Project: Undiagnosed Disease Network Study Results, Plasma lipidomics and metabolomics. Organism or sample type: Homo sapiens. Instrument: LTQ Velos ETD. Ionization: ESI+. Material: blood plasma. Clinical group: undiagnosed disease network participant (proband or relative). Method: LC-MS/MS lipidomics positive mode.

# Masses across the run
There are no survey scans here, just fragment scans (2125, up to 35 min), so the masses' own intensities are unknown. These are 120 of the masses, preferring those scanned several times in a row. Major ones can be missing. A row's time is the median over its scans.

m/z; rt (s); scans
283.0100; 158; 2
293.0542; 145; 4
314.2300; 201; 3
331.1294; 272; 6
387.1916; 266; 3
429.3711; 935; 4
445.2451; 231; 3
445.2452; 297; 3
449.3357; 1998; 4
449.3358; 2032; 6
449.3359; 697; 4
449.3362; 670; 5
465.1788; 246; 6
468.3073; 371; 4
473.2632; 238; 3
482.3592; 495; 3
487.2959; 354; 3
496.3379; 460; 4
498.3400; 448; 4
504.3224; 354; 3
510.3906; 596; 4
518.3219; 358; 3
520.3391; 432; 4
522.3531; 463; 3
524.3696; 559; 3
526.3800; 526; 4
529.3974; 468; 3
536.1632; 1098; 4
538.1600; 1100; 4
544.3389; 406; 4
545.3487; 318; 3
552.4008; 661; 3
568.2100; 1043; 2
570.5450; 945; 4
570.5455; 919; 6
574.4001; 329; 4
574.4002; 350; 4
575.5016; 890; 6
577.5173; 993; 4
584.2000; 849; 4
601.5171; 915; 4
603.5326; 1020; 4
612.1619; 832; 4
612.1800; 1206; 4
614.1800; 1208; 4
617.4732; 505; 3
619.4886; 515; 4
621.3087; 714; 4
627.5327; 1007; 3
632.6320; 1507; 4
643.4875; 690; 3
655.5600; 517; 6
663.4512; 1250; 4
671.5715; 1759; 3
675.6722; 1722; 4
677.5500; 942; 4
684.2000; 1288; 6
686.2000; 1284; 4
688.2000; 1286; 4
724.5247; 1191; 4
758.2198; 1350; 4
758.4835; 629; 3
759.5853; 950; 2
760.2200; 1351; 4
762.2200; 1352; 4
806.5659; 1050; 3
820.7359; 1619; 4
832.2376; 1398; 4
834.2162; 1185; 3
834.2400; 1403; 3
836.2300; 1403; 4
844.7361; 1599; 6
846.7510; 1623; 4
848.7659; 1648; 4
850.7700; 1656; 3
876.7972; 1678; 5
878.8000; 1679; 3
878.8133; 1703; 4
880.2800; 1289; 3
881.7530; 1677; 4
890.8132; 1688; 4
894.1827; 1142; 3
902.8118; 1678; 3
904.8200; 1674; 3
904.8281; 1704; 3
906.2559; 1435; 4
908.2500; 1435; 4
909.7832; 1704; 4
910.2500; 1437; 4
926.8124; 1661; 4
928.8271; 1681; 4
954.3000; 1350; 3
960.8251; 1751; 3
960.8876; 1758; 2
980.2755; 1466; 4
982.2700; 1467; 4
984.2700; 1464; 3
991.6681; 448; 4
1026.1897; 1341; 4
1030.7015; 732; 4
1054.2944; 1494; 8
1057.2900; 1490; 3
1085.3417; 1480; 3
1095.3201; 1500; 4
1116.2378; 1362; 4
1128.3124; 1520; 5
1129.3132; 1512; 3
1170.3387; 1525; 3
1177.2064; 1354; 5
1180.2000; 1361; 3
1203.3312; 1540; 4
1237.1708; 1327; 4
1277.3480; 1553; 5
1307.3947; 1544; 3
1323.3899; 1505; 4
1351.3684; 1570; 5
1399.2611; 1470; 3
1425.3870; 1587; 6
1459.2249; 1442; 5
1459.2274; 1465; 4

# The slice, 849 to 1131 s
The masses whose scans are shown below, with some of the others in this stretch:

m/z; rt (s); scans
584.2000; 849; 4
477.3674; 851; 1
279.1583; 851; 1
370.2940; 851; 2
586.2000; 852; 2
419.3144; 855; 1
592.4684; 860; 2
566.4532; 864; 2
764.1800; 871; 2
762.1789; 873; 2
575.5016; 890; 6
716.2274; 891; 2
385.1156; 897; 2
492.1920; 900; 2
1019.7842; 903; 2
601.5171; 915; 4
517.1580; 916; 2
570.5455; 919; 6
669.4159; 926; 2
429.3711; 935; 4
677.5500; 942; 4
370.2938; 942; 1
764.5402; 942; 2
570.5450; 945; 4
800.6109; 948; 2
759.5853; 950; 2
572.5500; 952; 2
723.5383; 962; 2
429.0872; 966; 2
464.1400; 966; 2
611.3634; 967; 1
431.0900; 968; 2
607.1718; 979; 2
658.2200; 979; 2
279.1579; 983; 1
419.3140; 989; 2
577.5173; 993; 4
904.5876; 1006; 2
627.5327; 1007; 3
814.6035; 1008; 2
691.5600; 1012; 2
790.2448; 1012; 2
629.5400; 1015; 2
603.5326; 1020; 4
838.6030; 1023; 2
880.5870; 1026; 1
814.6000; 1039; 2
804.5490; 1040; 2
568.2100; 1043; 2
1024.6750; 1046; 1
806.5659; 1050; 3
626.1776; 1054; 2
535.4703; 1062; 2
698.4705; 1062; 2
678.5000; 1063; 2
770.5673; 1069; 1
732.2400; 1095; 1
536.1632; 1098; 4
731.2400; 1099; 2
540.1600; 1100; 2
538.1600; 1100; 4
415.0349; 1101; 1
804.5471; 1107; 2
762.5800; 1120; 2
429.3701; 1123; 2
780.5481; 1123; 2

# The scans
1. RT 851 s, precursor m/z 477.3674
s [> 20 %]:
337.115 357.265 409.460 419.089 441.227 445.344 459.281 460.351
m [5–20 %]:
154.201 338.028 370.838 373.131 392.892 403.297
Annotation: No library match. No formula scored well.

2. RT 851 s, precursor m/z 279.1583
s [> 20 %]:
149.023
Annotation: Likely formula C16H22O4 ([M+H]+, ion C16H23O4+). A better scan would help confirm this.
Annotated peaks: m/z 149.023 C8H5O3+
Ranked candidates for C16H22O4 [M+H]+: 25% Dibutyl phthalate, CCCCOC(=O)c1ccccc1C(=O)OCCCC; 7% Diisobutyl phthalate, CC(C)COC(=O)c1ccccc1C(=O)OCC(C)C; 6% Octyl hydrogen phthalate, CCCCCCCCOC(=O)c1ccccc1C(=O)O; 62% something else

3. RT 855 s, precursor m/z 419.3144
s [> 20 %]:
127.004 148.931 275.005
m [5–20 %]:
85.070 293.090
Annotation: Tentative composition C26H43O4+. A better scan would help confirm this. Much of the strong signal is not assigned to this ion.

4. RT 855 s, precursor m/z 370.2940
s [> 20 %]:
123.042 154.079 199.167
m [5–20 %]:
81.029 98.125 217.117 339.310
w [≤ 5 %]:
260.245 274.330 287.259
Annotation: Tentative composition C21H40NO4+. Much of the strong signal is not assigned to this ion.

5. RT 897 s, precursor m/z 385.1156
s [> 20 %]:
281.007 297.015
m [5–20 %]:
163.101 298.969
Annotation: Reads as siloxane background ion. A better scan would help confirm this.

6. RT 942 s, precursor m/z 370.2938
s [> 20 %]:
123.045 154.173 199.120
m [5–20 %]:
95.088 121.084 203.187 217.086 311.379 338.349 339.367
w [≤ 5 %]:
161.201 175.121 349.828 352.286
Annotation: Tentative composition C21H40NO4+. A better scan would help confirm this.

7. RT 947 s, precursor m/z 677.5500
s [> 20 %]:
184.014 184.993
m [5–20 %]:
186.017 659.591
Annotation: Reads as inorganic or metal-containing ion. A better scan would help confirm this.

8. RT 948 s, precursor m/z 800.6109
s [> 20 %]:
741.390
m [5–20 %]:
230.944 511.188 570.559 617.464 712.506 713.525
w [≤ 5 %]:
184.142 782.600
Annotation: Tentative composition C45H87NO8P+. A better scan would help confirm this. Much of the strong signal is not assigned to this ion.

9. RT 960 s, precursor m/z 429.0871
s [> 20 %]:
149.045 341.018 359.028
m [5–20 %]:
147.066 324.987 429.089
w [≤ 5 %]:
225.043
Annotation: Reads as siloxane background ion.

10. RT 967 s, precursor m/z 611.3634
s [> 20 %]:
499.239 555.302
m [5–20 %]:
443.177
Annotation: Tentative composition C40H52O3P+.
Annotated peaks: m/z 443.177 C28H28O3P+; m/z 499.239 C32H36O3P+; m/z 555.302 C36H44O3P+ (loss of C4H8)
Ranked candidates for C40H51O3P [M+H]+: 10% CC(C)(C)c1ccc(OP(Oc2ccc(-c3ccccc3)cc2)Oc2ccc(C(C)(C)C)cc2C(C)(C)C)c(C(C)(C)C)c1 (in silico); 90% something else

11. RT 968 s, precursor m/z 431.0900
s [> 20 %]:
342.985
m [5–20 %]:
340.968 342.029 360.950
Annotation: Reads as inorganic or metal-containing ion. A better scan would help confirm this.

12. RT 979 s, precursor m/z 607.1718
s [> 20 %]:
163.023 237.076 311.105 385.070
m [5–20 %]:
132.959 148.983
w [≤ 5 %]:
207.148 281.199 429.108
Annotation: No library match. Formula candidates: C31H31N2O9S+, score 0.09.

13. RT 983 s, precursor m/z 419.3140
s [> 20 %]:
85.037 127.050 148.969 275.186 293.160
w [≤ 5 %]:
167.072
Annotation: The ion is C26H43O4+. A better scan would help confirm this. Much of the strong signal is not assigned to this ion.

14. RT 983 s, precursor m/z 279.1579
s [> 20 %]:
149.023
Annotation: Likely formula C16H22O4 ([M+H]+, ion C16H23O4+). Class: Benzene and substituted derivatives.
Annotated peaks: m/z 149.023 C8H5O3+
Ranked candidates for C16H22O4 [M+H]+: 27% Dibutyl phthalate, CCCCOC(=O)c1ccccc1C(=O)OCCCC; 8% Diisobutyl phthalate, CC(C)COC(=O)c1ccccc1C(=O)OCC(C)C; 6% Octyl hydrogen phthalate, CCCCCCCCOC(=O)c1ccccc1C(=O)O; 59% something else

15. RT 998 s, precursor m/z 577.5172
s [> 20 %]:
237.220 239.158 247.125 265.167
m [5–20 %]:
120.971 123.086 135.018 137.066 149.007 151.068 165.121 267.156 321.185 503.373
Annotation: The ion is C37H69O4+. A better scan would help confirm this.

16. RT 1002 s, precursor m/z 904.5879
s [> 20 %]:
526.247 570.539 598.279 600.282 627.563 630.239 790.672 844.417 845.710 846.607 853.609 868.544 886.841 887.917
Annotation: Tentative composition C47H87NO13P+.

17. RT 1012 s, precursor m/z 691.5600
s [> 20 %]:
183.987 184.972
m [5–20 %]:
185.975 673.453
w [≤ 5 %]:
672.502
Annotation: Reads as inorganic or metal-containing ion.

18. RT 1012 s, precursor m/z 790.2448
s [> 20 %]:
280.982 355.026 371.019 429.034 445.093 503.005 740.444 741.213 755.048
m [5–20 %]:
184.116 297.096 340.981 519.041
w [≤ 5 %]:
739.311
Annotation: Reads as siloxane background ion. A better scan would help confirm this.

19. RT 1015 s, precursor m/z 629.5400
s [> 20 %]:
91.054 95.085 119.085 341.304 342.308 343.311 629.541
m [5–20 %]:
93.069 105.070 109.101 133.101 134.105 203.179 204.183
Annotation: Tentative composition C41H71O4+. What was isolated is the M+2 isotope of that ion.

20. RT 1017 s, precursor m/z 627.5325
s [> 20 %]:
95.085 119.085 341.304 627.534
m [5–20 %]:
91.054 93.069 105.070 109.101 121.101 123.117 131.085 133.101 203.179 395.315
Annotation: Tentative composition C41H71O4+.
Annotated peaks: m/z 91.054 C7H7+; m/z 93.069 C7H9+; m/z 95.085 C7H11+; m/z 105.070 C8H9+; m/z 109.101 C8H13+; m/z 119.085 C9H11+; m/z 121.101 C9H13+; m/z 123.117 C9H15+; m/z 131.085 C10H11+; m/z 133.101 C10H13+; m/z 203.179 C15H23+; m/z 341.304 C21H41O3+; m/z 395.315 C24H43O4+; m/z 627.534 C41H71O4+ (precursor)

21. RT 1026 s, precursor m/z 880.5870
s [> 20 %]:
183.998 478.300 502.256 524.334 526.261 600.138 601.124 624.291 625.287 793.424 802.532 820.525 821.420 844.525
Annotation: Tentative composition C45H87NO13P+. A better scan would help confirm this. Much of the strong signal is not assigned to this ion.

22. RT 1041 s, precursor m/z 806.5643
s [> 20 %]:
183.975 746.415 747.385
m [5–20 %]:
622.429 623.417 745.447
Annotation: Tentative composition C46H81NO8P+. A better scan would help confirm this. Much of the strong signal is not assigned to this ion.

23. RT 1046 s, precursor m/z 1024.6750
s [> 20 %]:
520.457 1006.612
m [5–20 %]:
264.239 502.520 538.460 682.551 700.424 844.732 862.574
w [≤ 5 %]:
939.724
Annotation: Tentative composition C52H98NO18+. A better scan would help confirm this. Much of the strong signal is not assigned to this ion.

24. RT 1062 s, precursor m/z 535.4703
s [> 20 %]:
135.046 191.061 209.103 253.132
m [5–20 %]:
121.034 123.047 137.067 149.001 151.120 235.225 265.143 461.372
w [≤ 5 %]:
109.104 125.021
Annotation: The ion is C34H63O4+. A better scan would help confirm this. Much of the strong signal is not assigned to this ion.

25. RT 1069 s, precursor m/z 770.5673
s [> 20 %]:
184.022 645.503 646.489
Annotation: Tentative composition C43H81NO8P+. A better scan would help confirm this.

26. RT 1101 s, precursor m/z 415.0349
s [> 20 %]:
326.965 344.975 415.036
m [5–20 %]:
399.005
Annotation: Reads as inorganic or metal-containing ion.

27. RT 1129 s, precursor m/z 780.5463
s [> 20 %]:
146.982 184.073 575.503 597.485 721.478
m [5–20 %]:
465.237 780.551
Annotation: Likely formula C42H80NO8P ([M+Na]+, ion C42H80NNaO8P+).
Annotated peaks: m/z 146.982 C2H5NaO4P+; m/z 465.237 C23H39NaO6P+; m/z 721.478 C39H71NaO8P+ (loss of C3H9N); m/z 780.551 C42H80NNaO8P+ (precursor)

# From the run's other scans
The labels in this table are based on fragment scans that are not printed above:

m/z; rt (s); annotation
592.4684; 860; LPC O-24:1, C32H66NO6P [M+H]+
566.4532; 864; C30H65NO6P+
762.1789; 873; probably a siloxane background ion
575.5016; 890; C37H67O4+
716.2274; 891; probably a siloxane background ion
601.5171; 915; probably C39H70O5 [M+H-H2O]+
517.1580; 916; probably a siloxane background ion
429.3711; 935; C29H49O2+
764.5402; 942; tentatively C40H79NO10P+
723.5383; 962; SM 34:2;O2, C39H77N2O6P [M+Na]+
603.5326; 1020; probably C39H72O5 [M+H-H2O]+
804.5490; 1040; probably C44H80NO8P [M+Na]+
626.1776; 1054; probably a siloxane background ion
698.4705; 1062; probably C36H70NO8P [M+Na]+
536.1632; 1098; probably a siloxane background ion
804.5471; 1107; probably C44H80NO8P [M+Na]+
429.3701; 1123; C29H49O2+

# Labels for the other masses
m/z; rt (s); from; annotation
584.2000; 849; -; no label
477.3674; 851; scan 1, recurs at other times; no label (perhaps background, or a peak's tail)
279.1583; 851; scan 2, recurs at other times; probably C16H22O4 [M+H]+ (perhaps background, or a peak's tail)
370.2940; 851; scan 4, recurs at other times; tentatively C21H40NO4+ (the spectrum may be mixed) (perhaps background, or a peak's tail)
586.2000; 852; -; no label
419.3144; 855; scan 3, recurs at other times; tentatively C26H43O4+ (the spectrum may be mixed) (perhaps background, or a peak's tail)
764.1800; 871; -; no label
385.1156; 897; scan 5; probably a siloxane background ion
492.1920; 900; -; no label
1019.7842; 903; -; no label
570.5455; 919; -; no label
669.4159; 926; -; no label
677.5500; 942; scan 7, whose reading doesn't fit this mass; no label
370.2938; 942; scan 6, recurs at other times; tentatively C21H40NO4+ (perhaps background, or a peak's tail)
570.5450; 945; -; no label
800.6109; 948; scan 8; tentatively C45H87NO8P+ (the spectrum may be mixed)
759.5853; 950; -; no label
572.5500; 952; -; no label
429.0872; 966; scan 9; probably a siloxane background ion
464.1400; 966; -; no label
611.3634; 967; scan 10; tentatively C40H52O3P+
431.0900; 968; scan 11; probably an inorganic or metal-containing ion
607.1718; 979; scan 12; no label
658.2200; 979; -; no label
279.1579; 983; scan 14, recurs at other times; probably C16H22O4 [M+H]+ (perhaps background, or a peak's tail)
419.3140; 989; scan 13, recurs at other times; probably C26H43O4+ (the spectrum may be mixed) (perhaps background, or a peak's tail)
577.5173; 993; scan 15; probably C37H69O4+
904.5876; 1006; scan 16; tentatively C47H87NO13P+
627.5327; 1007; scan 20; tentatively C41H71O4+
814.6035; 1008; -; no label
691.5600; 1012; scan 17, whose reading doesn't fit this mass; no label
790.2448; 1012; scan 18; probably a siloxane background ion
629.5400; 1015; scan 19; perhaps an isotope peak of C41H71O4+
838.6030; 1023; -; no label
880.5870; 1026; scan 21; tentatively C45H87NO13P+ (the spectrum may be mixed)
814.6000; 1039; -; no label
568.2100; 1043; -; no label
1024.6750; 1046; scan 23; tentatively C52H98NO18+ (the spectrum may be mixed)
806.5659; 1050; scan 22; tentatively C46H81NO8P+ (the spectrum may be mixed)
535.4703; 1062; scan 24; probably C34H63O4+ (the spectrum may be mixed)
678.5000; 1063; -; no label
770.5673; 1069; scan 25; tentatively C43H81NO8P+
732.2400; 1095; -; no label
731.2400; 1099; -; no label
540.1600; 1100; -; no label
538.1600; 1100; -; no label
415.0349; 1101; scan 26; probably an inorganic or metal-containing ion
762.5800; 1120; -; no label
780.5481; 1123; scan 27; probably C42H80NO8P [M+Na]+